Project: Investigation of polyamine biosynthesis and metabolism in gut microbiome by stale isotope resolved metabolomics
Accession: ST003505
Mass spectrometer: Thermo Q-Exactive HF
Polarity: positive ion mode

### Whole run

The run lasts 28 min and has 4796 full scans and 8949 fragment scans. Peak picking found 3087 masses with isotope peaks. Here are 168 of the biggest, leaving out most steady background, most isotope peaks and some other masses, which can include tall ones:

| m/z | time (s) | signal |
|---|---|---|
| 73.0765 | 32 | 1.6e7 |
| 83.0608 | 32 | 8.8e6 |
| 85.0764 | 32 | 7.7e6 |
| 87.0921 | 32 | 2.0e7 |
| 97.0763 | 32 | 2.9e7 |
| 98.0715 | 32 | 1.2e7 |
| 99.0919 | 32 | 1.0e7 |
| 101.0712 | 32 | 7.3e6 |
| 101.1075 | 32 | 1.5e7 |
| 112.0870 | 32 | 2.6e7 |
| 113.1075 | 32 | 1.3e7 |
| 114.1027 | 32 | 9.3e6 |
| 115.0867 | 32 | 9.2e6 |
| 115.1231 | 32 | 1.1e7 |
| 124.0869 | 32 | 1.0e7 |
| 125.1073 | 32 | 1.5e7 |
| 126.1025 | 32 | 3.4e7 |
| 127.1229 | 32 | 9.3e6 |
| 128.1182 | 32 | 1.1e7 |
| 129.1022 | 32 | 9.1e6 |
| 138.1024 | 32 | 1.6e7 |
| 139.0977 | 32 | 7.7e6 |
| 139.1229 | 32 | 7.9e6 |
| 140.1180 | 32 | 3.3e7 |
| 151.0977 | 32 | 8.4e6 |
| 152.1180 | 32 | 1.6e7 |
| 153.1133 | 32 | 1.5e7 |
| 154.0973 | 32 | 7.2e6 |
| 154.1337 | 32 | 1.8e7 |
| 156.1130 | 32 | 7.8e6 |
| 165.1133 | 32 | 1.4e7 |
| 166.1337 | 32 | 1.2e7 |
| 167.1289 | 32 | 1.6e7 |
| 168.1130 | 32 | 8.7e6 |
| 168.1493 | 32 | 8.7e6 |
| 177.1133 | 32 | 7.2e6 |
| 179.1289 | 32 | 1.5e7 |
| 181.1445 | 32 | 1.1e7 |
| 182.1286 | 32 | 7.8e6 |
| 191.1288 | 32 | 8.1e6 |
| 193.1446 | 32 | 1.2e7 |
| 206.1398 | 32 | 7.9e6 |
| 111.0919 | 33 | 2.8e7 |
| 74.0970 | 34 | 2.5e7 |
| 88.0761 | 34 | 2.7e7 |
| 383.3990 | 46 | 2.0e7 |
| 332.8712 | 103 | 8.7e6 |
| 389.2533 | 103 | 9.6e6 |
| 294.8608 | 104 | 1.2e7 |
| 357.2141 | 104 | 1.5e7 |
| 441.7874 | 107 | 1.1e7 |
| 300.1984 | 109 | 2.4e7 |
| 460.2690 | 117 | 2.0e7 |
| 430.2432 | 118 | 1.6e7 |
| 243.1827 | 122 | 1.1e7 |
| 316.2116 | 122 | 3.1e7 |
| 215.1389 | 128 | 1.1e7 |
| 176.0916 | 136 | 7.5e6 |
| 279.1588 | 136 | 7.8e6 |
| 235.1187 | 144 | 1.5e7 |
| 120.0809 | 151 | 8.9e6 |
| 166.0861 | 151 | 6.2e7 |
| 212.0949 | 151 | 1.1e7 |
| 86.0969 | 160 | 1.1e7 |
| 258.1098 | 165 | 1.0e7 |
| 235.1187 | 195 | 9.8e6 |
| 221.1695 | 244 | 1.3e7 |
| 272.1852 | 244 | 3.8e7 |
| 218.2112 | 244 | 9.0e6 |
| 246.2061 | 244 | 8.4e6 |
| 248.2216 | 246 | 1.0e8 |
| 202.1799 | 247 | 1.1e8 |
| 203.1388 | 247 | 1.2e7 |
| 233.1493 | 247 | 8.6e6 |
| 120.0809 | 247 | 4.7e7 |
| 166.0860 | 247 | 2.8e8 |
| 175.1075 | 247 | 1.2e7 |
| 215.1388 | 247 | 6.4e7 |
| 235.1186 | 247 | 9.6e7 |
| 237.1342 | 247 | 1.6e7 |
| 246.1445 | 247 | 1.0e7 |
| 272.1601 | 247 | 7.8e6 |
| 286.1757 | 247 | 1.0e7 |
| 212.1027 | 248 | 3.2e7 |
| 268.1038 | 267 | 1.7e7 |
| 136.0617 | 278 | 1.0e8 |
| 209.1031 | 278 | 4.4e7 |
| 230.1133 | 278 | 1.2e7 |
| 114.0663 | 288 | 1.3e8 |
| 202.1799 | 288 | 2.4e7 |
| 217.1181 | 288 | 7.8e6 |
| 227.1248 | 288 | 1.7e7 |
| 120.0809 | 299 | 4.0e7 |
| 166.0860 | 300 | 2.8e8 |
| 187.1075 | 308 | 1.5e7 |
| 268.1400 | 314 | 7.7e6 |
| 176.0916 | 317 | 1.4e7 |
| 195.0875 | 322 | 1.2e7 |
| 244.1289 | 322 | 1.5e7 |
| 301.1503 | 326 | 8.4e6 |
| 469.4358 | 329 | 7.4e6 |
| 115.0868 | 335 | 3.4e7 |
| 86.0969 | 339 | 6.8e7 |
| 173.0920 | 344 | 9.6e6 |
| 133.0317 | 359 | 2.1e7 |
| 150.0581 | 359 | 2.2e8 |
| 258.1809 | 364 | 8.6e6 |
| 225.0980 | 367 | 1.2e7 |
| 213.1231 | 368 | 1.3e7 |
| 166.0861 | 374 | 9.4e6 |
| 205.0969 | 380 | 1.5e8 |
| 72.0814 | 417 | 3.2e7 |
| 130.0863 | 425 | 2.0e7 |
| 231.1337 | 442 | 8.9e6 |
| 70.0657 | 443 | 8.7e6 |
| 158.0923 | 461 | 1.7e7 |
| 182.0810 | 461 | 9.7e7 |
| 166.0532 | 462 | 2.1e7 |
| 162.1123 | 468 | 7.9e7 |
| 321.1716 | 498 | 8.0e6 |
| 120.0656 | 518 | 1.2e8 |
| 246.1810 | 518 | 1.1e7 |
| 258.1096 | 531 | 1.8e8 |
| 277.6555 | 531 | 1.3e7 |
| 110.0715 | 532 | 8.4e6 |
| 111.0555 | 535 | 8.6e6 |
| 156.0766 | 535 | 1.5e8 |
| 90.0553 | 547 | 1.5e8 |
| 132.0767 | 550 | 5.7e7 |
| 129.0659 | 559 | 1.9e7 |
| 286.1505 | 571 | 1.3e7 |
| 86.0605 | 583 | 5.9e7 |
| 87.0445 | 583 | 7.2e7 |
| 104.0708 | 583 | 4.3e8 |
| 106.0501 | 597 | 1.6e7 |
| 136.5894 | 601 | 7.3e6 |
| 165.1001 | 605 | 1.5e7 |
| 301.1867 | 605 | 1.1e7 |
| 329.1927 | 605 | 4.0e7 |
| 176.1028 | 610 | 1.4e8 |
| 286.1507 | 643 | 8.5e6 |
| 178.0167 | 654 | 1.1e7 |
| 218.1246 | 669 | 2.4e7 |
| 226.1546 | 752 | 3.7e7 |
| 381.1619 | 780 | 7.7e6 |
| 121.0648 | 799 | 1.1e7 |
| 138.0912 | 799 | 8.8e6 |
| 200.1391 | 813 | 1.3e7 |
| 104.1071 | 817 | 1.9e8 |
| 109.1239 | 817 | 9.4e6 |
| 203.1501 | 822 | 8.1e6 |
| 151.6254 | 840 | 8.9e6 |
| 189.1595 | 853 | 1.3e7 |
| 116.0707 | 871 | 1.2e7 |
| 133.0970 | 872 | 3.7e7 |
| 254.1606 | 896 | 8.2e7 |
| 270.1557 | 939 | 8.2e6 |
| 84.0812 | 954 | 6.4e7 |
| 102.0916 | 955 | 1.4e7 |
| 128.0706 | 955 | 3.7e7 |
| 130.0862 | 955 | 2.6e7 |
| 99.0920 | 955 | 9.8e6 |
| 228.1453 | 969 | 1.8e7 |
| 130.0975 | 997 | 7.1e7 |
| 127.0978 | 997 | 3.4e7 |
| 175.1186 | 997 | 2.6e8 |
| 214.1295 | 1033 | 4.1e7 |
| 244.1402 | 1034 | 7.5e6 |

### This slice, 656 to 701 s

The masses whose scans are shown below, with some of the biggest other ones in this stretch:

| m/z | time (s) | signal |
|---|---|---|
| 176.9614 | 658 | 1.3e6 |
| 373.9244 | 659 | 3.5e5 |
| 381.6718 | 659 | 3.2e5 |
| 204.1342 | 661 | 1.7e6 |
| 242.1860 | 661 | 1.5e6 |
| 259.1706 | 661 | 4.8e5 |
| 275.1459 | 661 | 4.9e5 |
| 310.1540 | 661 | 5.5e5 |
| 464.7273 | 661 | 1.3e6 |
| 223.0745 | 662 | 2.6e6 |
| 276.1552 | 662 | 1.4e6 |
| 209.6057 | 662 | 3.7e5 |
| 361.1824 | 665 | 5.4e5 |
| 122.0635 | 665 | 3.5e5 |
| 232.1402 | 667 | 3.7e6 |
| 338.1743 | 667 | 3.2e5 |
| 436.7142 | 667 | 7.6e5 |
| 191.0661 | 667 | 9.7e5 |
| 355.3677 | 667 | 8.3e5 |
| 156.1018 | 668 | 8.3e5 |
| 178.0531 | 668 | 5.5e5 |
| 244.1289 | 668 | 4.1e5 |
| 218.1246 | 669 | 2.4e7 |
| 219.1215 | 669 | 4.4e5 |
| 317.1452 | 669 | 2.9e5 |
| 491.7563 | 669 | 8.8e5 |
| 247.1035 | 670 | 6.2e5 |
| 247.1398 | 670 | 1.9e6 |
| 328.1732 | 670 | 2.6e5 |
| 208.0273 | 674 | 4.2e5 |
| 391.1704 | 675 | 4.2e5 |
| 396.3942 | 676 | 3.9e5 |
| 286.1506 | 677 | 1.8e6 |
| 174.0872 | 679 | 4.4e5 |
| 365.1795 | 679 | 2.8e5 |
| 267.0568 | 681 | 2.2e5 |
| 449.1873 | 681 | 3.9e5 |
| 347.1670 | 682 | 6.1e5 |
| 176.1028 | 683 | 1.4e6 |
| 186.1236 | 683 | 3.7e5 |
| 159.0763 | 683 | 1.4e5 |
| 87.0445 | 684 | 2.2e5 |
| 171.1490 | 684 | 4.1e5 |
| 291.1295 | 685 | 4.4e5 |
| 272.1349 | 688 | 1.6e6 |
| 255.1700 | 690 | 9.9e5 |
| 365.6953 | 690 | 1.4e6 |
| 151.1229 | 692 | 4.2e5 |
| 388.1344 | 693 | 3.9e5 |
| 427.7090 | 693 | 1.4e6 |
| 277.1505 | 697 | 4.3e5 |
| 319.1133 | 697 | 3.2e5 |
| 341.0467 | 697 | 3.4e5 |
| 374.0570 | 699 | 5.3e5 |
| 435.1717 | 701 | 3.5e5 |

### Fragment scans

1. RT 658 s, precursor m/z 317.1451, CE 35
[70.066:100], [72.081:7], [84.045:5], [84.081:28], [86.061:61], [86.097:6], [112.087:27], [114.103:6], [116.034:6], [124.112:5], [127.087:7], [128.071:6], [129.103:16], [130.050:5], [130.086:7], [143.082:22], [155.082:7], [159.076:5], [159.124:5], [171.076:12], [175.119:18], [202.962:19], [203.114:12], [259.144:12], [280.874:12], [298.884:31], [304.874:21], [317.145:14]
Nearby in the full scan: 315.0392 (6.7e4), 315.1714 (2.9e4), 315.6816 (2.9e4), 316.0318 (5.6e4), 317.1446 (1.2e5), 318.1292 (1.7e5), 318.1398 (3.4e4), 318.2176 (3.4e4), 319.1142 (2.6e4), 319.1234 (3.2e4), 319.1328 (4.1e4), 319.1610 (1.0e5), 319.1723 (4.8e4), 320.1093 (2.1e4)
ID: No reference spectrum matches. Formula: undetermined. Fragments with one fitting formula: 171.076 C7H11N2O3+, 159.124 C6H15N4O+, 159.076 C6H11N2O3+, 155.082 C7H11N2O2+, 143.082 C6H11N2O2+, 130.086 C6H12NO2+, 129.103 C6H13N2O+, 127.087 C6H11N2O+, 116.034 C4H6NO3+, 114.103 C5H12N3+, 112.087 C5H10N3+, 86.097 C5H12N+, 86.061 C4H8NO+, 84.081 C5H10N+, 84.045 C4H6NO+, 72.081 C4H10N+, 70.066 C4H8N+.

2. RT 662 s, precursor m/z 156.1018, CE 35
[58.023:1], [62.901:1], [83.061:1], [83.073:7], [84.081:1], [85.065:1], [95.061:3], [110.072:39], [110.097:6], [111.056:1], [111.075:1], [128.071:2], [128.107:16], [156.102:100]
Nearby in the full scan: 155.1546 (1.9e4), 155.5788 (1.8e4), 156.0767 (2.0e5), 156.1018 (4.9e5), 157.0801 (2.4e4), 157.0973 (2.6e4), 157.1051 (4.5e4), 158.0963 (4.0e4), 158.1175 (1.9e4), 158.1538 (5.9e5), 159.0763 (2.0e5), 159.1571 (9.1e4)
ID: Tentative composition C8H14NO2+.

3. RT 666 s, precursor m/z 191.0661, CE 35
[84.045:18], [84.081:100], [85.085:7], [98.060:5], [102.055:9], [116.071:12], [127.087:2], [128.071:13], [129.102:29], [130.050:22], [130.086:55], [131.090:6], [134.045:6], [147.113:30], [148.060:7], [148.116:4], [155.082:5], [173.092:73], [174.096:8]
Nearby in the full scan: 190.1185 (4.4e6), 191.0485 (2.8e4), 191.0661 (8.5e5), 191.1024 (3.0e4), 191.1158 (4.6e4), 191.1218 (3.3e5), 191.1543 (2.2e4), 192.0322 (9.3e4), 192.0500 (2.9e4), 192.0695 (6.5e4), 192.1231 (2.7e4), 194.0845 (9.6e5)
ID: Likely formula C6H10N2O5 ([M+H]+, ion C6H11N2O5+). Some main peaks are unassigned, so the spectrum may be mixed.

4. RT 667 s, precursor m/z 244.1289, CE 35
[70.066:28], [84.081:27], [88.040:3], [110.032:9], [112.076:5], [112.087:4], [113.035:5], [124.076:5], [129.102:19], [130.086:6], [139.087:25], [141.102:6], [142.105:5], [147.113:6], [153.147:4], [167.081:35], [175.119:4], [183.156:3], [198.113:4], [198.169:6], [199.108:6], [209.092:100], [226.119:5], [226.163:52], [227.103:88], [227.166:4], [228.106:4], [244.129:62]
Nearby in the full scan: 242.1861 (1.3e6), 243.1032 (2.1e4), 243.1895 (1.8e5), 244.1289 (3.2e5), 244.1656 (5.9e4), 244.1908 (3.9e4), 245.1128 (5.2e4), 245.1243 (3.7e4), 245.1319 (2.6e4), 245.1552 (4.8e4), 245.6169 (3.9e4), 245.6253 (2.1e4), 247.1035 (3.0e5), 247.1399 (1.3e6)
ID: Tentative composition C10H18N3O4+.
Peak formulas, by exact mass: 244.129 precursor; 227.103 C10H15N2O4+ (NH3 lost); 226.119 C10H16N3O3+ (H2O lost); 209.092 C10H13N2O3+ (H2O + NH3 lost); 199.108 C9H15N2O3+ (CH3NO lost); 167.081 C8H11N2O2+ (C2H7NO2 lost); 147.113 C6H15N2O2+ (C4H3NO2 lost); 141.102 C7H13N2O+ (C3H5NO3 lost); 139.087 C7H11N2O+ (C3H7NO3 lost); 130.086 C6H12NO2+ (C4H6N2O2 lost); 129.102 C6H13N2O+ (C4H5NO3 lost); 124.076 C7H10NO+ (C3H8N2O3 lost); 113.035 C4H5N2O2+ (C6H13NO2 lost); 112.087 C5H10N3+ (C5H8O4 lost); 112.076 C6H10NO+ (C4H8N2O3 lost); 84.081 C5H10N+ (C5H8N2O4 lost); 70.066 C4H8N+ (C6H10N2O4 lost)

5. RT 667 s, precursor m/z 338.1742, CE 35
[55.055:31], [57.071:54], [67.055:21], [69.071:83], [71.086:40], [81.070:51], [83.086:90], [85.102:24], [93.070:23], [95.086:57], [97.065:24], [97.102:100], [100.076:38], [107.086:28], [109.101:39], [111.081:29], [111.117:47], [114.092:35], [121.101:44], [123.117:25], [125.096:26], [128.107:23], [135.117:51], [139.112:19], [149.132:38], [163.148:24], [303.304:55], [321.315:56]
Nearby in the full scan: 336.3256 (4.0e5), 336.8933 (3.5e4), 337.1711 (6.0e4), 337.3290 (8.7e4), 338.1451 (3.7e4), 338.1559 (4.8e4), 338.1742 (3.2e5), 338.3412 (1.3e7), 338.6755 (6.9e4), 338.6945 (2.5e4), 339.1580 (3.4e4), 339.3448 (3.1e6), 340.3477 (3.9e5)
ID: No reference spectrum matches. Tentative formulas, best first: C21H24NO3+ 0.69. Assuming C21H24NO3+: peaks explained: 163.148 C12H19+, 149.132 C11H17+, 139.112 C9H15O+, 135.117 C10H15+, 128.107 C7H14NO+, 125.096 C8H13O+, 123.117 C9H15+, 121.101 C9H13+, 114.092 C6H12NO+, 111.117 C8H15+, 111.081 C7H11O+, 109.101 C8H13+, 107.086 C8H11+, 100.076 C5H10NO+, 97.102 C7H13+, 97.065 C6H9O+, 95.086 C7H11+, 93.070 C7H9+, 85.102 C6H13+, 83.086 C6H11+, 81.070 C6H9+, 71.086 C5H11+, 69.071 C5H9+, 67.055 C5H7+, 57.071 C4H9+, 55.055 C4H7+. The spectrum may be mixed.

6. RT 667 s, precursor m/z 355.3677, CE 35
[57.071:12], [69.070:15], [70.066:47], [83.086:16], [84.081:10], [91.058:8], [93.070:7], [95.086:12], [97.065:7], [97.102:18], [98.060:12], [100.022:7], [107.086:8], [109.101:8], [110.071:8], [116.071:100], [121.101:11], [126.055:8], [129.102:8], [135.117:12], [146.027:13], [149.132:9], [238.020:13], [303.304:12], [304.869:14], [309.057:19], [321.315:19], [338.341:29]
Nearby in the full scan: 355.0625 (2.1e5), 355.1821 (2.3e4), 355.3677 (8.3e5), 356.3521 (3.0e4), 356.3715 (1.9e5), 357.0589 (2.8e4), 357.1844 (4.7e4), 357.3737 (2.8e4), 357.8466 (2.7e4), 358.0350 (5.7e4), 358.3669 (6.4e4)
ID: Ion formula C22H47N2O+; adduct and structure open. Some main peaks are unassigned, so the spectrum may be mixed.

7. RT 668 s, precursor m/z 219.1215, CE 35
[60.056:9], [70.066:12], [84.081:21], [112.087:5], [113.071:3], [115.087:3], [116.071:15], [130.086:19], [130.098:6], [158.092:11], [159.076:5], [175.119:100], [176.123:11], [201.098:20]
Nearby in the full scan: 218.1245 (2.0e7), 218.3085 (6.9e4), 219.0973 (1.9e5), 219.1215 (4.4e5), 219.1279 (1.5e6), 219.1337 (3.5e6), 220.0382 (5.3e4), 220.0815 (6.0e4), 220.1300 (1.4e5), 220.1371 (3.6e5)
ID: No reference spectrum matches. Formula: undetermined. Fragments with one fitting formula: 159.076 C6H11N2O3+, 158.092 C6H12N3O2+, 130.098 C5H12N3O+, 84.081 C5H10N+, 70.066 C4H8N+. The spectrum may be mixed.

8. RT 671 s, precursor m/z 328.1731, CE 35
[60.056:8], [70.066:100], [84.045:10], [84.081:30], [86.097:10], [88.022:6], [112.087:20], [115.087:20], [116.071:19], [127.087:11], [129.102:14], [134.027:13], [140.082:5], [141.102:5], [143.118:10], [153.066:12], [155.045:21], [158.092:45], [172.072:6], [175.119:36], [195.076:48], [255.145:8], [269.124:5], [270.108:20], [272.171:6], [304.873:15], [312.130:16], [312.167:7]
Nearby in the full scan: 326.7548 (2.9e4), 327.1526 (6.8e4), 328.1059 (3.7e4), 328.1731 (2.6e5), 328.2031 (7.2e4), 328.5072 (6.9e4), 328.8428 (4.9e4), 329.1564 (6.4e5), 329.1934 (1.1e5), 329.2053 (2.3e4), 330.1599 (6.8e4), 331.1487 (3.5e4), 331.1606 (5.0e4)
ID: [2M+NH4]+ of C6H9N3O2; best candidate, uncertain: histidine, NC(Cc1c[nH]cn1)C(=O)O. Another ion of the same compound would help confirm this.
Peak formulas, by exact mass: 272.171 C11H22N5O3+ (CN2O lost); 270.108 C9H14N6O4+•; 269.124 C11H17N4O4+ (CH5N3 lost); 195.076 C9H11N2O3+ (C3H11N5O lost); 175.119 C6H15N4O2+ (C6H7N3O2 lost); 172.072 C6H10N3O3+ (C6H12N4O lost); 158.092 C6H12N3O2+ (C6H10N4O2 lost); 155.045 C6H7N2O3+ (C6H15N5O lost); 153.066 C7H9N2O2+ (C5H13N5O2 lost); 143.118 C7H15N2O+ (C5H7N5O3 lost); 141.102 C7H13N2O+ (C5H9N5O3 lost); 140.082 C6H10N3O+ (C6H12N4O3 lost); 129.102 C6H13N2O+ (C6H9N5O3 lost); 127.087 C6H11N2O+; 116.071 C5H10NO2+; 115.087 C5H11N2O+; 112.087 C5H10N3+; 86.097 C5H12N+; 84.081 C5H10N+; 84.045 C4H6NO+; 70.066 C4H8N+

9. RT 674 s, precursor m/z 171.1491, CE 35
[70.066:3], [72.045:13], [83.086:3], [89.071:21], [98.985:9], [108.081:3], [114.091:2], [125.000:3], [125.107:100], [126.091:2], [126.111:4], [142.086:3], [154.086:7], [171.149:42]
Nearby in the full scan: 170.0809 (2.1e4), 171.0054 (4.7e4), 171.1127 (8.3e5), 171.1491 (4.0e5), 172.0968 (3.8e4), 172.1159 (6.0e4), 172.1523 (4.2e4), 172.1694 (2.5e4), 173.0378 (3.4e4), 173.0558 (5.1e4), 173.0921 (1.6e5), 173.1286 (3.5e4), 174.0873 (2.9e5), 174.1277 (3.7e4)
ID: Likely formula C9H18N2O ([M+H]+, ion C9H19N2O+). The spectrum may be mixed.
Peak formulas, by exact mass: 171.149 precursor; 125.107 C7H13N2+ (C2H6O lost); 89.071 C3H9N2O+ (C6H10 lost); 72.045 C3H6NO+ (C6H13N lost)

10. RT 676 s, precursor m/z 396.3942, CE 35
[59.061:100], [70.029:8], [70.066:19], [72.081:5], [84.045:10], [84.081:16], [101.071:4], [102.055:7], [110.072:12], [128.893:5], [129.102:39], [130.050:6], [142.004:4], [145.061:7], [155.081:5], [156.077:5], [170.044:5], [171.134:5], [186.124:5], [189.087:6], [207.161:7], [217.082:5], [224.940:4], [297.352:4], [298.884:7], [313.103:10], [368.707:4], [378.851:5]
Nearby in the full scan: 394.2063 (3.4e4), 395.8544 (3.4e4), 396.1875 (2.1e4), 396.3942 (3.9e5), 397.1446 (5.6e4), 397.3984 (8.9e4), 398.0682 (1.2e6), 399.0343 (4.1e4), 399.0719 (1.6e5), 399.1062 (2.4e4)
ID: Tentative composition C24H50N3O+. Another ion of the same compound would help confirm this.
Peak formulas, by exact mass: 297.352 C21H45+ (C3H5N3O lost); 129.102 C6H13N2O+; 110.072 C5H8N3+; 101.071 C4H9N2O+; 84.081 C5H10N+; 84.045 C4H6NO+; 72.081 C4H10N+; 70.066 C4H8N+; 70.029 C3H4NO+; 59.061 C2H7N2+

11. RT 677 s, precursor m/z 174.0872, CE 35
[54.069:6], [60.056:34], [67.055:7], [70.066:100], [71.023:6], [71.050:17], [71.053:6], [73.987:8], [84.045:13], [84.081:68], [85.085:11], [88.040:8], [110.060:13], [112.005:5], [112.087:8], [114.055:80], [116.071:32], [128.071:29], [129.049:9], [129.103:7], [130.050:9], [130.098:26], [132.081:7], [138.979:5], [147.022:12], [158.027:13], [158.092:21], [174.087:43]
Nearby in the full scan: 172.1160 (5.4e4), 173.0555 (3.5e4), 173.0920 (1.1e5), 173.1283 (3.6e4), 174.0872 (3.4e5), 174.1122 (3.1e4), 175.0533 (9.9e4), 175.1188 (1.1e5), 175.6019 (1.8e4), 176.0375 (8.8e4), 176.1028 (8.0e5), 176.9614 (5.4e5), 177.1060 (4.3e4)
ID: Likely formula C6H11N3O3 ([M+H]+, ion C6H12N3O3+).
Chance of each structure for C6H11N3O3 [M+H]+: 2-oxoarginine, N=C(N)NCCCC(=O)C(=O)O (39%); 5-(hydrazinylmethylideneamino)-2-oxopentanoic acid, NN=CNCCCC(=O)C(=O)O (4%); something else (57%)
Peak formulas, by exact mass: 174.087 precursor; 130.098 C5H12N3O+ (CO2 lost); 130.050 C5H8NO3+ (CH4N2 lost); 116.071 C5H10NO2+ (CH2N2O lost); 114.055 C5H8NO2+ (CH4N2O lost); 112.087 C5H10N3+ (CH2O3 lost); 88.040 C3H6NO2+ (C3H6N2O lost); 84.081 C5H10N+ (CH2N2O3 lost); 84.045 C4H6NO+ (C2H6N2O2 lost); 73.987 CNO3+ (C5H12N2 lost); 71.050 C4H7O+ (C2H5N3O2 lost); 71.023 C2H3N2O+ (C4H9NO2 lost); 70.066 C4H8N+ (C2H4N2O3 lost); 67.055 C5H7+ (CH5N3O3 lost)

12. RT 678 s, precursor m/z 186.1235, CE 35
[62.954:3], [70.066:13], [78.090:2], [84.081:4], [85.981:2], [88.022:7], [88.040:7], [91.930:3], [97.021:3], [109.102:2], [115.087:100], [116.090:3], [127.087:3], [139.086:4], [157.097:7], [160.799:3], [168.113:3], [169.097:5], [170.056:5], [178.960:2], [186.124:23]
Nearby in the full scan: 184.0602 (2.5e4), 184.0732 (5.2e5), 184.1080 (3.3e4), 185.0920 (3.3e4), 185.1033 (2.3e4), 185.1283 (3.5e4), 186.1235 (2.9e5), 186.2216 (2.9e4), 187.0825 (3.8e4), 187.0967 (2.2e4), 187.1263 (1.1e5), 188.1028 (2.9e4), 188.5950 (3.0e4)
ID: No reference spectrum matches. Formula: undetermined. Fragments with one fitting formula: 157.097 C7H13N2O2+, 115.087 C5H11N2O+, 88.040 C3H6NO2+, 70.066 C4H8N+.

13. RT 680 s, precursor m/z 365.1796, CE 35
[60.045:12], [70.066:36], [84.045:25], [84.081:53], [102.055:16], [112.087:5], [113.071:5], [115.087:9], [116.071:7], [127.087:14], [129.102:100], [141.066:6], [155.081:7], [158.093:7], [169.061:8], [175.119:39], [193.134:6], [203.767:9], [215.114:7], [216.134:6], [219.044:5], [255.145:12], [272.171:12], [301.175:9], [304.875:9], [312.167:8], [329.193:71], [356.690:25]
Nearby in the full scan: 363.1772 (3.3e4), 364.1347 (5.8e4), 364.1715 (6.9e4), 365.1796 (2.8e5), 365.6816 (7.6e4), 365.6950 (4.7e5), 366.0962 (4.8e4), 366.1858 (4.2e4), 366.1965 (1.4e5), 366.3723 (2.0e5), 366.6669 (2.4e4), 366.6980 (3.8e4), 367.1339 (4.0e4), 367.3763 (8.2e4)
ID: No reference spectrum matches. Formula: undetermined. Fragments with one fitting formula: 169.061 C7H9N2O3+, 158.093 C6H12N3O2+, 141.066 C6H9N2O2+, 129.102 C6H13N2O+, 127.087 C6H11N2O+, 116.071 C5H10NO2+, 115.087 C5H11N2O+, 113.071 C5H9N2O+, 112.087 C5H10N3+, 102.055 C4H8NO2+, 84.081 C5H10N+, 84.045 C4H6NO+, 70.066 C4H8N+, 60.045 C2H6NO+. The spectrum may be mixed.

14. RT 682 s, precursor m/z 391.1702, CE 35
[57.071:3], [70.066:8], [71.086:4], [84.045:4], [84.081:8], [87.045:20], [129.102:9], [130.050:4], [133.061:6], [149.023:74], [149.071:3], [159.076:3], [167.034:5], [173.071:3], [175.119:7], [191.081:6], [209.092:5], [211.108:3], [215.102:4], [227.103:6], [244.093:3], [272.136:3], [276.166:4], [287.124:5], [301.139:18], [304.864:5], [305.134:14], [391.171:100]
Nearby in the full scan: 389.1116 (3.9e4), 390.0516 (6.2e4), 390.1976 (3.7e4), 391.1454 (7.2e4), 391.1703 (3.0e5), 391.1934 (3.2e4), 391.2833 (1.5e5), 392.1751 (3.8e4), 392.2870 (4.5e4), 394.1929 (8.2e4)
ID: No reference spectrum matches. Tentative formulas, best first: C16H27N2O9+ 0.58. If right, neutral C16H26N2O9, [M+H]+. Assuming C16H27N2O9+: fragment formulas: 301.139 C13H21N2O6+, 287.124 C12H19N2O6+, 227.103 C10H15N2O4+, 215.102 C9H15N2O4+, 209.092 C10H13N2O3+, 191.081 C10H11N2O2+, 173.071 C10H9N2O+, 167.034 C8H7O4+, 149.071 C8H9N2O+, 149.023 C8H5O3+, 133.061 C4H9N2O3+, 130.050 C5H8NO3+, 129.102 C6H13N2O+, 87.045 C4H7O2+, 84.081 C5H10N+, 84.045 C4H6NO+, 71.086 C5H11+, 70.066 C4H8N+, 57.071 C4H9+.

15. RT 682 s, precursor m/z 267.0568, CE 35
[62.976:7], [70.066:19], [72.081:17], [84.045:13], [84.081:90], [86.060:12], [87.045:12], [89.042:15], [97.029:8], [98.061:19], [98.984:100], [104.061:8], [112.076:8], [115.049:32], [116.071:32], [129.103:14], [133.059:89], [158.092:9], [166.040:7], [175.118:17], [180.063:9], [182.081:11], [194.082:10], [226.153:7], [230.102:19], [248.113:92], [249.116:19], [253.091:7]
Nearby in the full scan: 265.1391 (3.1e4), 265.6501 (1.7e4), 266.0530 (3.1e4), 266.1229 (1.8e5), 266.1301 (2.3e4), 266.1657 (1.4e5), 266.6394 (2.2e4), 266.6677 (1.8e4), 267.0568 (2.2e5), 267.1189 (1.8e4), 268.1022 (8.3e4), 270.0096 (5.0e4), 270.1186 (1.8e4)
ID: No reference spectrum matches. Formula: undetermined. Fragments with one fitting formula: 112.076 C6H10NO+, 98.061 C5H8NO+, 86.060 C4H8NO+, 84.045 C4H6NO+, 70.066 C4H8N+.

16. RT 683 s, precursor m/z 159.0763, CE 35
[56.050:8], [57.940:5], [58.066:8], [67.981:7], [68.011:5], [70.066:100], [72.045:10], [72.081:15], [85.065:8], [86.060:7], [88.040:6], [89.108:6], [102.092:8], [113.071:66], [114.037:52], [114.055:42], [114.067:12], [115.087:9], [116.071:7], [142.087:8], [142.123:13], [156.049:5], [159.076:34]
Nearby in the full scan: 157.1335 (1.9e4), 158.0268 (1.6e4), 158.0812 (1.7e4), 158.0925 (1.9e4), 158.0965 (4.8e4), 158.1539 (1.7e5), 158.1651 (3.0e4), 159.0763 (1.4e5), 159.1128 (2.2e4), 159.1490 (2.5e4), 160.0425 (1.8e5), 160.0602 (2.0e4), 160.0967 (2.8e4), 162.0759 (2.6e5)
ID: Likely formula C6H10N2O3 ([M+H]+, ion C6H11N2O3+).
Peak formulas, by exact mass: 159.076 precursor; 116.071 C5H10NO2+ (HNCO lost); 115.087 C5H11N2O+ (CO2 lost); 114.055 C5H8NO2+ (CH3NO lost); 113.071 C5H9N2O+ (CH2O2 lost); 88.040 C3H6NO2+ (C3H5NO lost); 86.060 C4H8NO+ (C2H3NO2 lost); 85.065 C5H9O+ (CH2N2O2 lost); 72.081 C4H10N+ (C2HNO3 lost); 72.045 C3H6NO+ (C3H5NO2 lost); 70.066 C4H8N+ (C2H3NO3 lost); 58.066 C3H8N+ (C3H3NO3 lost); 56.050 C3H6N+ (C3H5NO3 lost)

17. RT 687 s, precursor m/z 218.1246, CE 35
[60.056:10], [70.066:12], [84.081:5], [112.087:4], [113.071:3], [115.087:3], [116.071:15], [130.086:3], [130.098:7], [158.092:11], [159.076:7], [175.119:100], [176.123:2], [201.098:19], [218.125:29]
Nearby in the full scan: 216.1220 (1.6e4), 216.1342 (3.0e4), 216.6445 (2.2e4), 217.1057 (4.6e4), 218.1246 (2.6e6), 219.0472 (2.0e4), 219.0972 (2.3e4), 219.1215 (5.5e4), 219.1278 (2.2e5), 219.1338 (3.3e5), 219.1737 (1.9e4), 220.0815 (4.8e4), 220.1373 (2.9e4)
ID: Likely formula C7H15N5O3 ([M+H]+, ion C7H16N5O3+). Class: Carboxylic acids and derivatives.
Chance of each structure for C7H15N5O3 [M+H]+: NC(=O)NC(CCCN=C(N)N)C(=O)O (49%); something else (51%)
Peak formulas, by exact mass: 218.125 precursor; 201.098 C7H13N4O3+ (NH3 lost); 175.119 C6H15N4O2+ (HNCO lost); 159.076 C6H11N2O3+ (CH5N3 lost); 158.092 C6H12N3O2+ (CH4N2O lost); 130.098 C5H12N3O+ (C2H4N2O2 lost); 116.071 C5H10NO2+ (C2H6N4O lost); 112.087 C5H10N3+ (C2H6N2O3 lost); 84.081 C5H10N+ (C2H6N4O3 lost); 70.066 C4H8N+ (C3H8N4O3 lost)

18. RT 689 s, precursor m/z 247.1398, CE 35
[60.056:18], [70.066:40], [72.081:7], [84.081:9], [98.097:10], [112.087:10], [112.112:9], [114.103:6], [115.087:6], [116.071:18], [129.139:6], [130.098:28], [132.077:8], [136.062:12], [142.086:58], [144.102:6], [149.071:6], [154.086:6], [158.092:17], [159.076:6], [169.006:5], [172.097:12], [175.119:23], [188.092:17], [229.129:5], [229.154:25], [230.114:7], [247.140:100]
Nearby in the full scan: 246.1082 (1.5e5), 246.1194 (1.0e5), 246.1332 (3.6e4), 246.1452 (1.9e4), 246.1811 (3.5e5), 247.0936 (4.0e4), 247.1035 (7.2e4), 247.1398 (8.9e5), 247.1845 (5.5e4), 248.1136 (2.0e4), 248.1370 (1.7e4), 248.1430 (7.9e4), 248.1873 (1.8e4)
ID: Likely formula C9H18N4O4 ([M+H]+, ion C9H19N4O4+).
Peak formulas, by exact mass: 247.140 precursor; 230.114 C9H16N3O4+ (NH3 lost); 229.129 C9H17N4O3+ (H2O lost); 188.092 C8H14NO4+ (CH5N3 lost); 175.119 C6H15N4O2+ (C3H4O2 lost); 172.097 C8H14NO3+ (CH5N3O lost); 159.076 C6H11N2O3+ (C3H8N2O lost); 158.092 C6H12N3O2+ (C3H7NO2 lost); 154.086 C8H12NO2+ (CH7N3O2 lost); 149.071 C8H9N2O+; 144.102 C7H14NO2+ (C2H5N3O2 lost); 142.086 C7H12NO2+ (C2H7N3O2 lost); 136.062 C4H10NO4+ (C5H9N3 lost); 132.077 C4H10N3O2+ (C5H9NO2 lost); 130.098 C5H12N3O+ (C4H7NO3 lost); 129.139 C7H17N2+ (C2H2N2O4 lost); 116.071 C5H10NO2+ (C4H9N3O2 lost); 115.087 C5H11N2O+ (C4H8N2O3 lost); 114.103 C5H12N3+ (C4H7NO4 lost); 112.112 C7H14N+ (C2H5N3O4 lost); 112.087 C5H10N3+ (C4H9NO4 lost); 98.097 C6H12N+ (C3H7N3O4 lost); 84.081 C5H10N+ (C4H9N3O4 lost); 72.081 C4H10N+ (C5H9N3O4 lost); 70.066 C4H8N+ (C5H11N3O4 lost)

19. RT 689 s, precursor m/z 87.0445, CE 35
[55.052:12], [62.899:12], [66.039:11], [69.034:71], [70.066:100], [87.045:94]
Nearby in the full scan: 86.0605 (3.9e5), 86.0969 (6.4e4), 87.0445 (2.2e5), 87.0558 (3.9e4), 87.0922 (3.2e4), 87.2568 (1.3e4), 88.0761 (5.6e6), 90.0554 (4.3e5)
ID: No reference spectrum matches. Formula: undetermined. Mass differences fit H2O to 69.034. Fragments with one fitting formula: 69.034 C4H5O+.

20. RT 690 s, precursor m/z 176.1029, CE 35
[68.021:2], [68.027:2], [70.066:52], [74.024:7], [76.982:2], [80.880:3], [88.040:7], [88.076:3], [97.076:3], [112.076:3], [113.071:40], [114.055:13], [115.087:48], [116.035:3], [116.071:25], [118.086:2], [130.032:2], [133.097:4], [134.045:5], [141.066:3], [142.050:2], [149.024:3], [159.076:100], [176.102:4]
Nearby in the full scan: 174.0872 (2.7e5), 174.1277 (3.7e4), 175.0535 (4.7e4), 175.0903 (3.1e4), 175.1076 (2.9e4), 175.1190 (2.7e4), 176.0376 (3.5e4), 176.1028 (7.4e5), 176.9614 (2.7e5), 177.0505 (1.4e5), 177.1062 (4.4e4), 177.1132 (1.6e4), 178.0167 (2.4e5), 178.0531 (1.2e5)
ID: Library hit: Citrulline; C6H13N3O3; [M+H]+; NC(=O)NCCCC(N)C(=O)O. Stereochemistry is not determined.
Peak formulas, by exact mass: 176.102 precursor; 159.076 C6H11N2O3+ (NH3 lost); 141.066 C6H9N2O2+ (H2O + NH3 lost); 133.097 C5H13N2O2+ (HNCO lost); 116.071 C5H10NO2+ (CH4N2O lost); 115.087 C5H11N2O+ (CH3NO2 lost); 114.055 C5H8NO2+ (CH6N2O lost); 113.071 C5H9N2O+ (CH5NO2 lost); 97.076 C5H9N2+ (CH5NO3 lost); 70.066 C4H8N+ (C2H6N2O3 lost)

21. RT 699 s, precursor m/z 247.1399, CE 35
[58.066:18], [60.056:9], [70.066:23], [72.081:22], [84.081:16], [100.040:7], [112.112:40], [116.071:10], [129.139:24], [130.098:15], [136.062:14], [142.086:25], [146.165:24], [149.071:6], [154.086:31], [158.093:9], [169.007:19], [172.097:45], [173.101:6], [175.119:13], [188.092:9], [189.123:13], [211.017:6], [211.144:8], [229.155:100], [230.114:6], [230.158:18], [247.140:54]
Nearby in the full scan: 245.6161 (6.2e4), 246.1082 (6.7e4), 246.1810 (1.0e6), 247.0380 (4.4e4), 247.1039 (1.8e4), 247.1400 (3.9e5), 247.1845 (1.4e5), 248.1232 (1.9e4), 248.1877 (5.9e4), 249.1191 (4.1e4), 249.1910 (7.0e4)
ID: Likely formula C9H18N4O4 ([M+H]+, ion C9H19N4O4+). Class: Carboxylic acids and derivatives.
Peak formulas, by exact mass: 247.140 precursor; 230.114 C9H16N3O4+ (NH3 lost); 189.123 C8H17N2O3+ (CH2N2O lost); 188.092 C8H14NO4+ (CH5N3 lost); 175.119 C6H15N4O2+ (C3H4O2 lost); 172.097 C8H14NO3+ (CH5N3O lost); 158.093 C6H12N3O2+ (C3H7NO2 lost); 154.086 C8H12NO2+ (CH7N3O2 lost); 149.071 C8H9N2O+; 142.086 C7H12NO2+ (C2H7N3O2 lost); 136.062 C4H10NO4+ (C5H9N3 lost); 130.098 C5H12N3O+ (C4H7NO3 lost); 129.139 C7H17N2+ (C2H2N2O4 lost); 116.071 C5H10NO2+ (C4H9N3O2 lost); 112.112 C7H14N+ (C2H5N3O4 lost); 100.040 C4H6NO2+ (C5H13N3O2 lost); 84.081 C5H10N+ (C4H9N3O4 lost); 72.081 C4H10N+ (C5H9N3O4 lost); 70.066 C4H8N+ (C5H11N3O4 lost); 58.066 C3H8N+ (C6H11N3O4 lost)

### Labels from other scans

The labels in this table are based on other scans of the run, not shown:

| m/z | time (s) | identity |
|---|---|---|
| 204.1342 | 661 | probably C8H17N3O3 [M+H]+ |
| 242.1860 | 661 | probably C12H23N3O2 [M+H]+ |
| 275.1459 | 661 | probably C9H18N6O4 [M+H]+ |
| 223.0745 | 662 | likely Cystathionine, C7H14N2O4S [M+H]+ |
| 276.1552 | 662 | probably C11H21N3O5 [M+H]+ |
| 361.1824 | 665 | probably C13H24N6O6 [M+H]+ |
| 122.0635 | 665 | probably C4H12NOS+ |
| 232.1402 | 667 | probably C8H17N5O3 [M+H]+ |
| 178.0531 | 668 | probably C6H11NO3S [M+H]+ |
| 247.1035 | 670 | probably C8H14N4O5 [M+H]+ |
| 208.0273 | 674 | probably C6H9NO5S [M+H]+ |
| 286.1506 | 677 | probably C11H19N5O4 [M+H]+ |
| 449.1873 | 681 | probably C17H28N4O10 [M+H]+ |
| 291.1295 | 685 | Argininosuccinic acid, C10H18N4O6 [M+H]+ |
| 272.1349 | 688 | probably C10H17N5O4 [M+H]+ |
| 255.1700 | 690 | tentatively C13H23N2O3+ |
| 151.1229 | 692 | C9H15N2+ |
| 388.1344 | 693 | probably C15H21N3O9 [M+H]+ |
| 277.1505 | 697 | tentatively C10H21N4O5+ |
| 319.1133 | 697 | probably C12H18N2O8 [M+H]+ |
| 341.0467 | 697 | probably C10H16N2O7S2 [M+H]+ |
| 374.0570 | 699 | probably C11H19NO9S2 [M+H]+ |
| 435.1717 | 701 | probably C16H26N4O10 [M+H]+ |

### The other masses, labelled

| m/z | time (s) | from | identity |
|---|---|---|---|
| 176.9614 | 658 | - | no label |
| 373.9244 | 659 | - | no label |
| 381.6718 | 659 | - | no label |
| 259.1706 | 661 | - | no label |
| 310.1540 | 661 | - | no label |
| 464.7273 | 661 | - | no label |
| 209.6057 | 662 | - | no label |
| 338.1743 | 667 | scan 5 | no label |
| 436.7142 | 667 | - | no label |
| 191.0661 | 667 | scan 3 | probably C6H10N2O5 [M+H]+ (the spectrum may be mixed) |
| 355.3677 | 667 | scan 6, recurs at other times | probably C22H47N2O+ (the spectrum may be mixed) (perhaps background, or a peak's tail) |
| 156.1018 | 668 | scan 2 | tentatively C8H14NO2+ |
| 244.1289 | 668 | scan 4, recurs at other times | tentatively C10H18N3O4+ (perhaps background, or a peak's tail) |
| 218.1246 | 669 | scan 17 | probably C7H15N5O3 [M+H]+ |
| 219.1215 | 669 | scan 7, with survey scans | probably an isotope peak of 218.1246 |
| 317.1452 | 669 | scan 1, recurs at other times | no label (perhaps background, or a peak's tail) |
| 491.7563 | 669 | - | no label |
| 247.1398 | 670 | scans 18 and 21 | probably C9H18N4O4 [M+H]+ |
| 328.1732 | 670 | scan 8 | tentatively histidine, C6H9N3O2 [2M+NH4]+ |
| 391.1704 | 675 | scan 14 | no label |
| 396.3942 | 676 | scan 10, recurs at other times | tentatively C24H50N3O+ (perhaps background, or a peak's tail) |
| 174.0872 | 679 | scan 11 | probably C6H11N3O3 [M+H]+ |
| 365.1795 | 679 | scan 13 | no label |
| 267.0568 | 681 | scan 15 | no label |
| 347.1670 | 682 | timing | probably [2M+H]+ of the molecule that gives 174.0872 (C6H11N3O3) |
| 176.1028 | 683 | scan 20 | putatively Citrulline, C6H13N3O3 [M+H]+ |
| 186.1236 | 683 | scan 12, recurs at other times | no label (perhaps background, or a peak's tail) |
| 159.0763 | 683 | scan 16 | probably C6H10N2O3 [M+H]+ |
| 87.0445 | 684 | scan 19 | no label |
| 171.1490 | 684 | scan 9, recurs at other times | probably C9H18N2O [M+H]+ (the spectrum may be mixed) (perhaps background, or a peak's tail) |
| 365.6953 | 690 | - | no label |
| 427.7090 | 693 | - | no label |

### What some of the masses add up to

- At 679 s, 2 masses probably come from one molecule, C6H11N3O3: 174.0872 [M+H]+ and 347.1670 [2M+H]+.